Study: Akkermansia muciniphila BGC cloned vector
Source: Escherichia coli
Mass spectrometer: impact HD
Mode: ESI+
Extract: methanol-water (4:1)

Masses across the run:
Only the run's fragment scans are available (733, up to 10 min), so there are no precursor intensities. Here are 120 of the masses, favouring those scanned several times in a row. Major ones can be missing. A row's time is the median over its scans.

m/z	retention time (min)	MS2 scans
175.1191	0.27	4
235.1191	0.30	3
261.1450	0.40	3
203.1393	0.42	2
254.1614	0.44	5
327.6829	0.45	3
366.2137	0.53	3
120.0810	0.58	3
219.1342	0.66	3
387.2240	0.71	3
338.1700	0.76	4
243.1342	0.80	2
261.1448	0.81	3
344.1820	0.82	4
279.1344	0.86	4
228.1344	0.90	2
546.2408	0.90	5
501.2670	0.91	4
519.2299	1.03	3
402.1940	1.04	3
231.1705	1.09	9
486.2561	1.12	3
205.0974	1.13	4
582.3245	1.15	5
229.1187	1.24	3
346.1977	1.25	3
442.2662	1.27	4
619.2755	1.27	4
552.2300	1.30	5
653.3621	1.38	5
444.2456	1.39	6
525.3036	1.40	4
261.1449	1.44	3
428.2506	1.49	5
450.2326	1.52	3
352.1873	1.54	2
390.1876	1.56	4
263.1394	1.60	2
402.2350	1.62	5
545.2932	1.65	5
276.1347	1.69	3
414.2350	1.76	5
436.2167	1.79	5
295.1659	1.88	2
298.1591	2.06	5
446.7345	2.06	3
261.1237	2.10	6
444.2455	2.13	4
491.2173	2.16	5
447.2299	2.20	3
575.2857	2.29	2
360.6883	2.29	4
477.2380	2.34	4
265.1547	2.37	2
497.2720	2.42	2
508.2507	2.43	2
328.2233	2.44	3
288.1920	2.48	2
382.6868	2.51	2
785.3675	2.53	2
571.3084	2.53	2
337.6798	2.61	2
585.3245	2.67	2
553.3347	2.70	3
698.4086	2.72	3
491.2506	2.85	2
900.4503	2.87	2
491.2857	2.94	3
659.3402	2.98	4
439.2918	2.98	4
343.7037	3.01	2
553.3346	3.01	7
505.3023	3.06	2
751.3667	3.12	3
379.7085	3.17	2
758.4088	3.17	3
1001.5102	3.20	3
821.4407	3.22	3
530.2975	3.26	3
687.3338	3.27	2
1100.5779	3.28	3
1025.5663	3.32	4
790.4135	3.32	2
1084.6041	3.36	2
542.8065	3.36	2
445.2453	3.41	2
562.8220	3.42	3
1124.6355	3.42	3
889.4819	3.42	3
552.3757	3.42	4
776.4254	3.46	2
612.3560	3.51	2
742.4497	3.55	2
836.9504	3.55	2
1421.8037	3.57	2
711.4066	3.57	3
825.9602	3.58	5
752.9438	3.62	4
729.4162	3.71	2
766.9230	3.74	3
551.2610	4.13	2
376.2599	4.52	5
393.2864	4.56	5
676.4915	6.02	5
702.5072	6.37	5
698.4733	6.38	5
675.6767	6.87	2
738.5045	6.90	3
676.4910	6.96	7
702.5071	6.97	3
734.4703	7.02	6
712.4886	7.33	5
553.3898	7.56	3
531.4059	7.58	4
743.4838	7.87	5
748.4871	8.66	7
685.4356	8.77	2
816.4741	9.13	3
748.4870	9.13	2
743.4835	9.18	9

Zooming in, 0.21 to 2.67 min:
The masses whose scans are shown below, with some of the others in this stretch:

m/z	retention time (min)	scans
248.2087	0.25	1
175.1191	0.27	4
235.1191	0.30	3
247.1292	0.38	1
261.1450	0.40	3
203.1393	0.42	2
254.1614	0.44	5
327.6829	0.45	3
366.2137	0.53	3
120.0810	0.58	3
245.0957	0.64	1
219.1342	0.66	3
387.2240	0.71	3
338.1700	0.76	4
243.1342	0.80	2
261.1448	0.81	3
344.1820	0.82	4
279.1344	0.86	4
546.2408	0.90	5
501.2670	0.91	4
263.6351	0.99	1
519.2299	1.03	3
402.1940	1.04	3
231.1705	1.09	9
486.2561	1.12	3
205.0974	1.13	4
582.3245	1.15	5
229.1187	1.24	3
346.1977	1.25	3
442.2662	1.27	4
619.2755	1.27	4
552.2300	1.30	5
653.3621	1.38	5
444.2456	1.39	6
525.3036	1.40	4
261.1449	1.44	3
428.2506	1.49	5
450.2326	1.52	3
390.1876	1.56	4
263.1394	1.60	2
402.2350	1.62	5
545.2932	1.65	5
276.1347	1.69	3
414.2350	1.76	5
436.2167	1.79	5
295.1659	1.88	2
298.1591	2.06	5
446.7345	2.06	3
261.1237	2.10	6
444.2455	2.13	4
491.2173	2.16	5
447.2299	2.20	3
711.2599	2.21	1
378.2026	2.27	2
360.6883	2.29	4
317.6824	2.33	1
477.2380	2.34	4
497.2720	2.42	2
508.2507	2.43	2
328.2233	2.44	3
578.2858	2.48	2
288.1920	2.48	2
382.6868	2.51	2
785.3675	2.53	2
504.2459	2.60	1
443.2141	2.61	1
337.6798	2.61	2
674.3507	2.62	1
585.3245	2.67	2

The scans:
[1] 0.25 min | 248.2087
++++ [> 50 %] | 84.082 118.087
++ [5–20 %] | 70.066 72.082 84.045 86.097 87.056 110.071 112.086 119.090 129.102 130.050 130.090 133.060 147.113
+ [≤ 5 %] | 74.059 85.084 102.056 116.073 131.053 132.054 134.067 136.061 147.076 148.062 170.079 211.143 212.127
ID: Fragments with one fitting formula: 86.097 C5H12N+, 70.066 C4H8N+. Often a marker: 86.097 (leucine or isoleucine immonium); isomers are possible. No formula scored well. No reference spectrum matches.

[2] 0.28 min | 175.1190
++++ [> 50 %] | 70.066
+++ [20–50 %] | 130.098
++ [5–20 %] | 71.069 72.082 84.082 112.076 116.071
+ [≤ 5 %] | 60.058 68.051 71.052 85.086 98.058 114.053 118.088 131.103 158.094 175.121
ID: Likely Arginine, NC(N)=NCCCC(N)C(=O)O (C6H14N4O2, [M+H]+). Likely class: Carboxylic acids and derivatives.
Possible structures for C6H14N4O2 [M+H]+ (probability):
Arginine, NC(N)=NCCCC(N)C(=O)O, p=0.84
none of these, p=0.16
Peak formulas, by exact mass:
70.066 C4H8N+
84.082 C5H10N+
116.071 C5H10NO2+ from *CCCC(N)C(=O)O
130.098 C5H12N3O+
175.121 C6H15N4O2+ precursor

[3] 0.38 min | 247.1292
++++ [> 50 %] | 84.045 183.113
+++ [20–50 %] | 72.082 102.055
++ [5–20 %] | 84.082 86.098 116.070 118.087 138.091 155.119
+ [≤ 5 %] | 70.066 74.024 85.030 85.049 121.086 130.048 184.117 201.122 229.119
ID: Tentatively H-glu-val-oh, CC(C)C(NC(=O)C(N)CCC(=O)O)C(=O)O or a related isomer (C10H18N2O5, [M+H]+). Likely class: Carboxylic acids and derivatives.
Peak formulas, by exact mass:
70.066 C4H8N+
84.045 C4H6NO+
84.082 C5H10N+
102.055 C4H8NO2+
116.070 C5H10NO2+
118.087 C5H12NO2+
138.091 C8H12NO+
155.119 C8H15N2O+
183.113 C9H15N2O2+
229.119 C10H17N2O4+

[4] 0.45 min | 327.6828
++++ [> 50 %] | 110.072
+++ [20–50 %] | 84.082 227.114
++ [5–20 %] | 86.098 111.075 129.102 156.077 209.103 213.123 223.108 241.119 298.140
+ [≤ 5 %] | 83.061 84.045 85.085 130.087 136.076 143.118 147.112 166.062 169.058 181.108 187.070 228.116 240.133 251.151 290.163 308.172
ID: Fragments with one fitting formula: 110.072 C5H8N3+. Often a marker: 110.072 (histidine immonium); isomers are possible. No formula scored well. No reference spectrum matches.

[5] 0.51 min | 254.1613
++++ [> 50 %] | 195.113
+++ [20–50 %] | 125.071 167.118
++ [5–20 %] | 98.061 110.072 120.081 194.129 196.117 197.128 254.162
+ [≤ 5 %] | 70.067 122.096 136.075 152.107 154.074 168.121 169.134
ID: Tentatively Verpacamide A, NC(N)=NCCCC1NC(=O)C2CCCN2C1=O or a related isomer (C11H19N5O2, [M+H]+). Likely class: Carboxylic acids and derivatives.
Peak formulas, by exact mass:
98.061 C5H8NO+
110.072 C5H8N3+
120.081 C8H10N+
125.071 C6H9N2O+
167.118 C9H15N2O+
169.134 C9H17N2O+
194.129 C10H16N3O+
195.113 C10H15N2O2+
197.128 C10H17N2O2+
254.162 C11H20N5O2+ precursor

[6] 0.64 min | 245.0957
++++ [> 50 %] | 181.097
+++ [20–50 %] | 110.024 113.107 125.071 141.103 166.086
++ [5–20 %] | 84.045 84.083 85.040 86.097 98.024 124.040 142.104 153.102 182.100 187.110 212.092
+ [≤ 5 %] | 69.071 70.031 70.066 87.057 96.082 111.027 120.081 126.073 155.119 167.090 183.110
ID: Tentative composition C10H17N2O3S+.
Possible structures for C10H16N2O3S [M+H]+ (probability):
Cyclo(L-Pro-OMet), C[S+]([O-])CCC1NC(=O)C2CCCN2C1=O, p=0.44
none of these, p=0.56
Peak formulas, by exact mass:
84.045 C4H6NO+
85.040 C3H5N2O+
86.097 C5H12N+
98.024 C4H4NO2+
110.024 C5H4NO2+
113.107 C6H13N2+
124.040 C6H6NO2+
125.071 C6H9N2O+
141.103 C7H13N2O+
153.102 C8H13N2O+
166.086 C9H12NO2+
181.097 C9H13N2O2+

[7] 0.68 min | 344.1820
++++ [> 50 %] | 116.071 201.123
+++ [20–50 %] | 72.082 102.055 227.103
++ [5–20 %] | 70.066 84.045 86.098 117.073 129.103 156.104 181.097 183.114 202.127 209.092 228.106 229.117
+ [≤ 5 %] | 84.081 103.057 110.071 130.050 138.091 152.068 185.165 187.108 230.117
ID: Tentatively Glu-Val-Pro, CC(C)C(NC(=O)C(N)CCC(=O)O)C(=O)N1CCCC1C(=O)O or a related isomer (C15H25N3O6, [M+H]+). Likely class: Carboxylic acids and derivatives.
Peak formulas, by exact mass:
70.066 C4H8N+
72.082 C4H10N+
84.045 C4H6NO+
84.081 C5H10N+
102.055 C4H8NO2+
116.071 C5H10NO2+
129.103 C6H13N2O+
181.097 C9H13N2O2+
183.114 C9H15N2O2+
201.123 C9H17N2O3+
209.092 C10H13N2O3+
227.103 C10H15N2O4+

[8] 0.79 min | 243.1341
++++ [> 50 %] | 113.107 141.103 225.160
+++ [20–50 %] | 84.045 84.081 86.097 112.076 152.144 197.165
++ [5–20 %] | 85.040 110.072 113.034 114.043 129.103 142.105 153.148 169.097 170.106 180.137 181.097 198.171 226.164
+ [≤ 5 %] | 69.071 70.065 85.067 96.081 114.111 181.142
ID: Likely formula C11H18N2O4 ([M+H]+, ion C11H19N2O4+). Likely class: Carboxylic acids and derivatives.
Peak formulas, by exact mass:
84.045 C4H6NO+
84.081 C5H10N+
85.040 C3H5N2O+
86.097 C5H12N+
96.081 C6H10N+
112.076 C6H10NO+
113.034 C4H5N2O2+
113.107 C6H13N2+
129.103 C6H13N2O+
141.103 C7H13N2O+
152.144 C10H18N+
169.097 C8H13N2O2+
181.097 C9H13N2O2+

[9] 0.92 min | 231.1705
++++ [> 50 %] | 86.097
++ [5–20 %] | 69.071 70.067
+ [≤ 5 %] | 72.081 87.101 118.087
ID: Tentatively H-Ile-Val-OH, CCC(C)C(N)C(=O)NC(C(=O)O)C(C)C or a related isomer (C11H22N2O3, [M+H]+). Likely class: Carboxylic acids and derivatives.
Peak formulas, by exact mass:
69.071 C5H9+
86.097 C5H12N+

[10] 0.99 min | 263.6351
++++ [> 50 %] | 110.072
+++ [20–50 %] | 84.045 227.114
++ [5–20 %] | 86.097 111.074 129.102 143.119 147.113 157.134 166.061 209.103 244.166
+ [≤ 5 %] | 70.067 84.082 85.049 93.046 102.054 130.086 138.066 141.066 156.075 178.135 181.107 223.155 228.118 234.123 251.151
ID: No formula scored well. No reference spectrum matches.

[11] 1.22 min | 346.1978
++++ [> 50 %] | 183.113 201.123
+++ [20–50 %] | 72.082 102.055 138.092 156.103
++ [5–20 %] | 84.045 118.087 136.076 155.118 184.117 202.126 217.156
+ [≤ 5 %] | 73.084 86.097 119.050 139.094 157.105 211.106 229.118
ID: Tentatively Glu-Val-Val, CC(C)C(NC(=O)C(NC(=O)C(N)CCC(=O)O)C(C)C)C(=O)O or a related isomer (C15H27N3O6, [M+H]+).
Peak formulas, by exact mass:
72.082 C4H10N+
84.045 C4H6NO+
102.055 C4H8NO2+
118.087 C5H12NO2+
136.076 C8H10NO+
138.092 C8H12NO+
155.118 C8H15N2O+
156.103 C8H14NO2+
183.113 C9H15N2O2+
201.123 C9H17N2O3+
217.156 C10H21N2O3+

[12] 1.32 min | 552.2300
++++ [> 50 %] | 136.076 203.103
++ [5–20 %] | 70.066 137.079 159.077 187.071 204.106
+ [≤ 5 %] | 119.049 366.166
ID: Tentatively CC(NC(=O)C(N)CC(=O)O)C(=O)NC(Cc1ccc(O)cc1)C(=O)N1CCCC1C(=O)NC(CO)C(=O)O or a related isomer (C24H33N5O10, [M+H]+). Likely class: Polypeptides.
Possible structures for C24H33N5O10 [M+H]+ (probability):
CC(NC(=O)C(N)CC(=O)O)C(=O)NC(Cc1ccc(O)cc1)C(=O)N1CCCC1C(=O)NC(CO)C(=O)O, p=0.24
NCC(=O)NC(CCC(=O)O)C(=O)NC(Cc1ccc(O)cc1)C(=O)N1CCCC1C(=O)NC(CO)C(=O)O (in silico), p=0.03
none of these, p=0.73
Peak formulas, by exact mass:
70.066 C4H8N+
136.076 C8H10NO+
159.077 C6H11N2O3+
187.071 C7H11N2O4+
203.103 C8H15N2O4+

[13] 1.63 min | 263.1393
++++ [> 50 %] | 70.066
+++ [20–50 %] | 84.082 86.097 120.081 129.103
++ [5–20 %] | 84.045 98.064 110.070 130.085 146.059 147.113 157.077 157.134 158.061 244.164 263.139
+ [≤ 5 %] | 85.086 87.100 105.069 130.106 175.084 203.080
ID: [M+H]+ of C14H18N2O3; probably Prolylyphenylalanine, O=C(O)C(Cc1ccccc1)NC(=O)C1CCCN1 or a near isomer. Likely class: Carboxylic acids and derivatives.
Peak formulas, by exact mass:
70.066 C4H8N+
84.045 C4H6NO+
84.082 C5H10N+
86.097 C5H12N+
120.081 C8H10N+
129.103 C6H13N2O+
147.113 C6H15N2O2+
157.077 C10H9N2+
158.061 C10H8NO+
263.139 C14H19N2O3+ precursor

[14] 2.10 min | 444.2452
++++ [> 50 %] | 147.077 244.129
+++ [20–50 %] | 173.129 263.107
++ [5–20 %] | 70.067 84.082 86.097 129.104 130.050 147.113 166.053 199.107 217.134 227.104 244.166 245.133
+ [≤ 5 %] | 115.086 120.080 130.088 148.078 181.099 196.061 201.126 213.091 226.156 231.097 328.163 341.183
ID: Likely formula C19H33N5O7 ([M+H]+, ion C19H34N5O7+).
Possible structures for C19H33N5O7 [M+H]+ (probability):
CCC(C)C(NC(=O)C(N)CO)C(=O)N1CCCC1C(=O)NC(CCC(N)=O)C(=O)O (in silico), p=0.06
CC(C)CC(NC(=O)C(N)CO)C(=O)N1CCCC1C(=O)NC(CCC(N)=O)C(=O)O (in silico), p=0.04
none of these, p=0.90
Peak formulas, by exact mass:
84.082 C5H10N+
86.097 C5H12N+
120.080 C8H10N+
129.104 C6H13N2O+
130.050 C5H8NO3+
147.077 C5H11N2O3+
147.113 C6H15N2O2+
166.053 C11H6N2+•
173.129 C8H17N2O2+
199.107 C9H15N2O3+
213.091 C14H13O2+
217.134 C13H17N2O+
226.156 C11H20N3O2+
227.104 C10H15N2O4+
244.129 C10H18N3O4+
244.166 C11H22N3O3+
341.183 C15H25N4O5+

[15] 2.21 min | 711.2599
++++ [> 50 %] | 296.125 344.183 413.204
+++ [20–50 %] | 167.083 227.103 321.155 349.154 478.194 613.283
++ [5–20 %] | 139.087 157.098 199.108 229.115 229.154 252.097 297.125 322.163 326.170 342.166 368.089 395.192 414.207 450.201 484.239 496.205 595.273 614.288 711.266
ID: Losses from the precursor: H3PO4 to 613.283. Fragments with one fitting formula: 139.087 C7H11N2O+. No formula scored well. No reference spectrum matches.

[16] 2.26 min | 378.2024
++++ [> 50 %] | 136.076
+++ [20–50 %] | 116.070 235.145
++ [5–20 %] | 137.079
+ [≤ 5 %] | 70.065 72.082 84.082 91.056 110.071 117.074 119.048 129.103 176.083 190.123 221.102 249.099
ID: [M+H]+ of C19H27N3O5; probably Tyr-Val-Pro, CC(C)C(NC(=O)C(N)Cc1ccc(O)cc1)C(=O)N1CCCC1C(=O)O or a near isomer. Likely class: Carboxylic acids and derivatives.
Peak formulas, by exact mass:
116.070 C5H10NO2+
136.076 C8H10NO+
235.145 C13H19N2O2+

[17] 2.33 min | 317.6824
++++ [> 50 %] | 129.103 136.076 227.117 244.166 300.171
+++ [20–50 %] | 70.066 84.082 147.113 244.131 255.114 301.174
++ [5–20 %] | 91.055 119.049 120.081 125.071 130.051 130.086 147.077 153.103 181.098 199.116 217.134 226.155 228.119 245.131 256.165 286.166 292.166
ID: No formula scored well. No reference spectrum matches.

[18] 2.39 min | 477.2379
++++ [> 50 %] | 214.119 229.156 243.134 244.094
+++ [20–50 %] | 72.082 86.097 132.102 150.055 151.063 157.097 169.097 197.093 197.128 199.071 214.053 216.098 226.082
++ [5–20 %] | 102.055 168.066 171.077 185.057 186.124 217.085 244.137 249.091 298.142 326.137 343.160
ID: Likely formula C20H36N4O7S ([M+H]+, ion C20H37N4O7S+). Likely class: Polypeptides. A better scan would help confirm this.
Possible structures for C20H36N4O7S [M+H]+ (probability):
CCC(C)C(NC(=O)C1CCCN1C(=O)C(CCS(C)=O)NC(=O)C(N)C(C)O)C(=O)O (in silico), p=0.07
CC(C)CC(NC(=O)C1CCCN1C(=O)C(CCS(C)=O)NC(=O)C(N)C(C)O)C(=O)O (in silico), p=0.03
none of these, p=0.90
Peak formulas, by exact mass:
72.082 C4H10N+
86.097 C5H12N+
102.055 C4H8NO2+
132.102 C6H14NO2+
150.055 C8H8NO2+
151.063 C6H7N4O+
157.097 C7H13N2O2+
168.066 C8H10NO3+
169.097 C8H13N2O2+
171.077 C7H11N2O3+
186.124 C8H16N3O2+
197.093 C9H13N2O3+
197.128 C10H17N2O2+
199.071 C8H11N2O4+
214.053 C9H12NO3S+
214.119 C9H16N3O3+
216.098 C8H14N3O4+
217.085 C11H11N3O2+•
226.082 C15H14S+•
229.156 C11H21N2O3+
243.134 C11H19N2O4+
244.094 C9H14N3O5+
298.142 C15H22O6+•
326.137 C16H22O7+•
343.160 C18H23N4OS+

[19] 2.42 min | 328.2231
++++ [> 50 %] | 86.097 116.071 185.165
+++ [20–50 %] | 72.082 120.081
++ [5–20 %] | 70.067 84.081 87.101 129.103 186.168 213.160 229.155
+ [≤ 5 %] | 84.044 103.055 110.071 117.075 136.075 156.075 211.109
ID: Likely formula C16H29N3O4 ([M+H]+, ion C16H30N3O4+). Likely class: Carboxylic acids and derivatives.
Possible structures for C16H29N3O4 [M+H]+ (probability):
Ile-Val-Pro, CCC(C)C(N)C(=O)NC(C(=O)N1CCCC1C(=O)O)C(C)C, p=0.10
Val-Ile-Pro, CCC(C)C(NC(=O)C(N)C(C)C)C(=O)N1CCCC1C(=O)O, p=0.08
Leu-Val-Pro, CC(C)CC(N)C(=O)NC(C(=O)N1CCCC1C(=O)O)C(C)C, p=0.06
Val-Leu-Pro, CC(C)CC(NC(=O)C(N)C(C)C)C(=O)N1CCCC1C(=O)O, p=0.04
none of these, p=0.72
Peak formulas, by exact mass:
72.082 C4H10N+
84.081 C5H10N+
86.097 C5H12N+
110.071 C5H8N3+
116.071 C5H10NO2+
120.081 C8H10N+
129.103 C6H13N2O+
185.165 C10H21N2O+
213.160 C11H21N2O2+
229.155 C11H21N2O3+

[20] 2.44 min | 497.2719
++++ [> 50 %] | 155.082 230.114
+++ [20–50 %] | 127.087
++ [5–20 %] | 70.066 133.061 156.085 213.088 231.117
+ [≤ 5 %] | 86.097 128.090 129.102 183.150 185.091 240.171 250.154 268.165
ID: Tentatively CCC(C)C(NC(=O)C1CCCN1C(=O)CN)C(=O)N1CCCC1C(=O)NC(CC(N)=O)C(=O)O or a related isomer (C22H36N6O7, [M+H]+). Likely class: Polypeptides.
Peak formulas, by exact mass:
70.066 C4H8N+
127.087 C6H11N2O+
129.102 C6H13N2O+
133.061 C4H9N2O3+
155.082 C7H11N2O2+
213.088 C9H13N2O4+
230.114 C9H16N3O4+
240.171 C12H22N3O2+

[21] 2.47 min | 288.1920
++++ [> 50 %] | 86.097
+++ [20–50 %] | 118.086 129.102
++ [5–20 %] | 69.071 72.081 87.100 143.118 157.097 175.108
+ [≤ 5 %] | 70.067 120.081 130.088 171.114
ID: Tentatively Ile-Gly-Val, CCC(C)C(N)C(=O)NCC(=O)NC(C(=O)O)C(C)C or a related isomer (C13H25N3O4, [M+H]+). Likely class: Polypeptides.
Peak formulas, by exact mass:
69.071 C5H9+
72.081 C4H10N+
86.097 C5H12N+
118.086 C5H12NO2+
129.102 C6H13N2O+
143.118 C7H15N2O+
157.097 C7H13N2O2+
171.114 C8H15N2O2+
175.108 C7H15N2O3+

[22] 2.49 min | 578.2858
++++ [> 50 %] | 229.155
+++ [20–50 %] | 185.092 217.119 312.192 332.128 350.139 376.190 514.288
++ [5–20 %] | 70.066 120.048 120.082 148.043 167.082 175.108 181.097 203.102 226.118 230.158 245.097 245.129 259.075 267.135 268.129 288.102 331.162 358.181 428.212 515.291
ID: Likely formula C24H43N5O9S ([M+H]+, ion C24H44N5O9S+).
Peak formulas, by exact mass:
70.066 C4H8N+
120.048 C4H10NOS+
120.082 C8H10N+
148.043 C5H10NO2S+
167.082 C8H11N2O2+
175.108 C7H15N2O3+
181.097 C9H13N2O2+
185.092 C8H13N2O3+
203.102 C8H15N2O4+
217.119 C9H17N2O4+
226.118 C10H16N3O3+
229.155 C11H21N2O3+
245.129 C14H17N2O2+
267.135 C13H19N2O4+
268.129 C12H18N3O4+
312.192 C15H26N3O4+
331.162 C13H23N4O6+
332.128 C13H22N3O5S+
350.139 C13H24N3O6S+
358.181 C16H28N3O4S+
376.190 C16H30N3O5S+
514.288 C23H40N5O8+

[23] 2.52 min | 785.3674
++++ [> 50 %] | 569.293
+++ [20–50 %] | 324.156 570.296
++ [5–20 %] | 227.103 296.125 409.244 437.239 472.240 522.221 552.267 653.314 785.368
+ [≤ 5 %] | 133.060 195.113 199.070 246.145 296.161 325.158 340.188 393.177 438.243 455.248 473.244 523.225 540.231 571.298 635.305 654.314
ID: Tentative composition C33H53N8O14+.
Peak formulas, by exact mass:
227.103 C10H15N2O4+
246.145 C10H20N3O4+
296.125 C13H18N3O5+
296.161 C14H22N3O4+
324.156 C15H22N3O5+
472.240 C19H38NO12+
653.314 C29H45N6O11+
785.368 C33H53N8O14+ precursor

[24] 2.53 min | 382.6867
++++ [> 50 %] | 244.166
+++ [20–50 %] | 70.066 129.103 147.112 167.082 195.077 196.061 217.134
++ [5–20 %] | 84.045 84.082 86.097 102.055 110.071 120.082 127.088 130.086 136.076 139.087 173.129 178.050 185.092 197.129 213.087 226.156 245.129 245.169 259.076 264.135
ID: Fragments with one fitting formula: 173.129 C8H17N2O2+, 167.082 C8H11N2O2+, 139.087 C7H11N2O+, 130.086 C6H12NO2+, 129.103 C6H13N2O+, 110.071 C5H8N3+, 102.055 C4H8NO2+, 86.097 C5H12N+, 84.045 C4H6NO+. No formula scored well. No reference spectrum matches.

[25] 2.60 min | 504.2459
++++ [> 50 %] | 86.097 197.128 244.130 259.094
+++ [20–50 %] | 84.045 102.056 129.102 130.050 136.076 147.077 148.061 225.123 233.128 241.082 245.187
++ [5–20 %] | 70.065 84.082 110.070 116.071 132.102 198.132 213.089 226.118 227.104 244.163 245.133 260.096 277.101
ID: Tentative composition C24H34N5O7+. The call may need more than this one scan.
Possible structures for C24H33N5O7 [M+H]+ (probability):
NC(=O)CCC(NC(=O)C1CCCN1C(=O)C(Cc1ccc(O)cc1)NC(=O)C1CCCN1)C(=O)O (in silico), p=0.10
none of these, p=0.90
Peak formulas, by exact mass:
70.065 C4H8N+
84.045 C4H6NO+
84.082 C5H10N+
86.097 C5H12N+
102.056 C4H8NO2+
116.071 C5H10NO2+
129.102 C6H13N2O+
130.050 C5H8NO3+
132.102 C6H14NO2+
136.076 C8H10NO+
147.077 C5H11N2O3+
148.061 C5H10NO4+
197.128 C10H17N2O2+
225.123 C9H15N5O2+•
227.104 C10H15N2O4+
233.128 C13H17N2O2+
241.082 C10H13N2O5+
244.130 C10H18N3O4+
245.187 C12H25N2O3+
259.094 C10H15N2O6+

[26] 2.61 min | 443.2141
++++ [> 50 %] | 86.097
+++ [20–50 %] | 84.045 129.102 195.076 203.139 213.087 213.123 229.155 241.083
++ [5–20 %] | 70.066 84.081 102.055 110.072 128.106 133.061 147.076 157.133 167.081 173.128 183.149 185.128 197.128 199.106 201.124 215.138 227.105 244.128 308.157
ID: Tentative composition C19H31N4O8+. A better scan would help confirm this.
Peak formulas, by exact mass:
70.066 C4H8N+
84.045 C4H6NO+
84.081 C5H10N+
86.097 C5H12N+
102.055 C4H8NO2+
110.072 C5H8N3+
129.102 C6H13N2O+
133.061 C4H9N2O3+
147.076 C5H11N2O3+
173.128 C8H17N2O2+
183.149 C10H19N2O+
185.128 C9H17N2O2+
197.128 C10H17N2O2+
201.124 C9H17N2O3+
203.139 C9H19N2O3+
213.087 C9H13N2O4+
213.123 C10H17N2O3+
229.155 C11H21N2O3+
241.083 C10H13N2O5+

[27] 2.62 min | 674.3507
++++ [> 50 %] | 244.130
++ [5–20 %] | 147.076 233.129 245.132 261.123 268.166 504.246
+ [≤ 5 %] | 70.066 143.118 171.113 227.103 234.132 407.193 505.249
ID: Tentatively CC(N)C(=O)NC(C(=O)N1CCCC1C(=O)NC(Cc1ccc(O)cc1)C(=O)N1CCCC1C(=O)NC(CCC(N)=O)C(=O)O)C(C)C or a related isomer (C32H47N7O9, [M+H]+).
Peak formulas, by exact mass:
147.076 C5H11N2O3+
233.129 C13H17N2O2+
244.130 C10H18N3O4+
261.123 C14H17N2O3+
268.166 C13H22N3O3+
407.193 C19H27N4O6+
504.246 C24H34N5O7+

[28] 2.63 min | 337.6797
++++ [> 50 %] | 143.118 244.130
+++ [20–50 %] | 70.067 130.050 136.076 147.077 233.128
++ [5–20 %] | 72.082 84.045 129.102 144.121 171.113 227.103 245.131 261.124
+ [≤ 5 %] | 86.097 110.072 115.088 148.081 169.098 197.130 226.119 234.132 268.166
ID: Fragments with one fitting formula: 136.076 C8H10NO+, 130.050 C5H8NO3+, 129.102 C6H13N2O+. Often a marker: 136.076 (tyrosine immonium); isomers are possible. No formula scored well. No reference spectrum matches.

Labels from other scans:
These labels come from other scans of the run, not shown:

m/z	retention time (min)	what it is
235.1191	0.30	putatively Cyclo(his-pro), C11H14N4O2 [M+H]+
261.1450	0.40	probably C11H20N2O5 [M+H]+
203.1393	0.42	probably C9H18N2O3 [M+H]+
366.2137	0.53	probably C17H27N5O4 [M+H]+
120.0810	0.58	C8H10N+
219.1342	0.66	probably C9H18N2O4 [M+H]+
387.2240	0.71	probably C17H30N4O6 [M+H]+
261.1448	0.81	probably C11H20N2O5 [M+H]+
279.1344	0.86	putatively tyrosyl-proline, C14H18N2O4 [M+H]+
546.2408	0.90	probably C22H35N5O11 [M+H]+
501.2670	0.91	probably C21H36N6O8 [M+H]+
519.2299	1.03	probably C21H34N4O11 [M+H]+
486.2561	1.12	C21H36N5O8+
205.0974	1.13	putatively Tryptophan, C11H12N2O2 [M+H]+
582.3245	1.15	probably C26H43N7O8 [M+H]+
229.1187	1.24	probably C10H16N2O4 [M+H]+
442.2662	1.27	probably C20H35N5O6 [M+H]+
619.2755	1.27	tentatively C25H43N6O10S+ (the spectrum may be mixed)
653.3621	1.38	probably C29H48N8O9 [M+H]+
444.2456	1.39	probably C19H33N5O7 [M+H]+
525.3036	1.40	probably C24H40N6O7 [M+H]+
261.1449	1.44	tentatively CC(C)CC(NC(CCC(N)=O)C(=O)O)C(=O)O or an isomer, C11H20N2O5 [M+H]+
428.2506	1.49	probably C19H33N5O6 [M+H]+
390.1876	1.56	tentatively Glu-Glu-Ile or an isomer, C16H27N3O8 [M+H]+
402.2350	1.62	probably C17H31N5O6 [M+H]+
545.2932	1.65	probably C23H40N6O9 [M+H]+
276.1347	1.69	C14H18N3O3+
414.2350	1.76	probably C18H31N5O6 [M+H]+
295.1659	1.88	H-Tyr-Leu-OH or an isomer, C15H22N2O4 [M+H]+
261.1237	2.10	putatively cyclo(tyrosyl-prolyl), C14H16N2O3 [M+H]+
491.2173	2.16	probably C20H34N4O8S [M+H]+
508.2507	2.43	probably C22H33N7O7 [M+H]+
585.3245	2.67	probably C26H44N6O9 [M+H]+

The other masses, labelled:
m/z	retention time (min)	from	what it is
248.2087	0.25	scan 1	not assigned
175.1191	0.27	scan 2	likely Arginine, C6H14N4O2 [M+H]+
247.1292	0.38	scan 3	tentatively H-glu-val-oh or an isomer, C10H18N2O5 [M+H]+
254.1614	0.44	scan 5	tentatively Verpacamide A or an isomer, C11H19N5O2 [M+H]+
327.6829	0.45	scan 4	not assigned
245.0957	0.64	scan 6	tentatively C10H17N2O3S+
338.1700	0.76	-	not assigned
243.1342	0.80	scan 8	probably C11H18N2O4 [M+H]+
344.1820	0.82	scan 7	tentatively Glu-Val-Pro or an isomer, C15H25N3O6 [M+H]+
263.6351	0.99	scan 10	not assigned
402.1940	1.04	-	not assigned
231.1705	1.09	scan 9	tentatively H-Ile-Val-OH or an isomer, C11H22N2O3 [M+H]+
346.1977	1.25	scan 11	tentatively Glu-Val-Val or an isomer, C15H27N3O6 [M+H]+
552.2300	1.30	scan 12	tentatively CC(NC(=O)C(N)CC(=O)O)C(=O)NC(Cc1ccc(O)cc1)C(=O)N1CCCC1C(=O)NC(CO)C(=O)O or an isomer, C24H33N5O10 [M+H]+
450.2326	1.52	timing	probably [M+Na]+ of the molecule that gives 428.2506 (C19H33N5O6)
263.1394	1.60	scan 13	likely Prolylyphenylalanine or an isomer, C14H18N2O3 [M+H]+
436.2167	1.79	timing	probably [M+Na]+ of the molecule that gives 414.2350 (C18H31N5O6)
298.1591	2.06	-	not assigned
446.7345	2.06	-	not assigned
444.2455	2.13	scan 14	probably C19H33N5O7 [M+H]+
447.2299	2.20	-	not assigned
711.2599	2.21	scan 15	not assigned
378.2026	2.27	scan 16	likely Tyr-Val-Pro or an isomer, C19H27N3O5 [M+H]+
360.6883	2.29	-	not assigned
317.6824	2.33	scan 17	not assigned
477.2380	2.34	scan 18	probably C20H36N4O7S [M+H]+
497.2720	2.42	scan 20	tentatively CCC(C)C(NC(=O)C1CCCN1C(=O)CN)C(=O)N1CCCC1C(=O)NC(CC(N)=O)C(=O)O or an isomer, C22H36N6O7 [M+H]+
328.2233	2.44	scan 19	probably C16H29N3O4 [M+H]+
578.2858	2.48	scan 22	probably C24H43N5O9S [M+H]+
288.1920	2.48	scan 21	tentatively Ile-Gly-Val or an isomer, C13H25N3O4 [M+H]+
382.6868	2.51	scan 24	not assigned
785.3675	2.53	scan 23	tentatively C33H53N8O14+
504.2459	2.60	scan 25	tentatively C24H34N5O7+
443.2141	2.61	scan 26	tentatively C19H31N4O8+
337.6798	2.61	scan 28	not assigned
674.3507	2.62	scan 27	tentatively CC(N)C(=O)NC(C(=O)N1CCCC1C(=O)NC(Cc1ccc(O)cc1)C(=O)N1CCCC1C(=O)NC(CCC(N)=O)C(=O)O)C(C)C or an isomer, C32H47N7O9 [M+H]+

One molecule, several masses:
- At 1.49 min, 2 masses probably come from one molecule, C19H33N5O6: 428.2506 [M+H]+ and 450.2326 [M+Na]+.
- At 1.76 min, 2 masses probably come from one molecule, C18H31N5O6: 414.2350 [M+H]+ and 436.2167 [M+Na]+.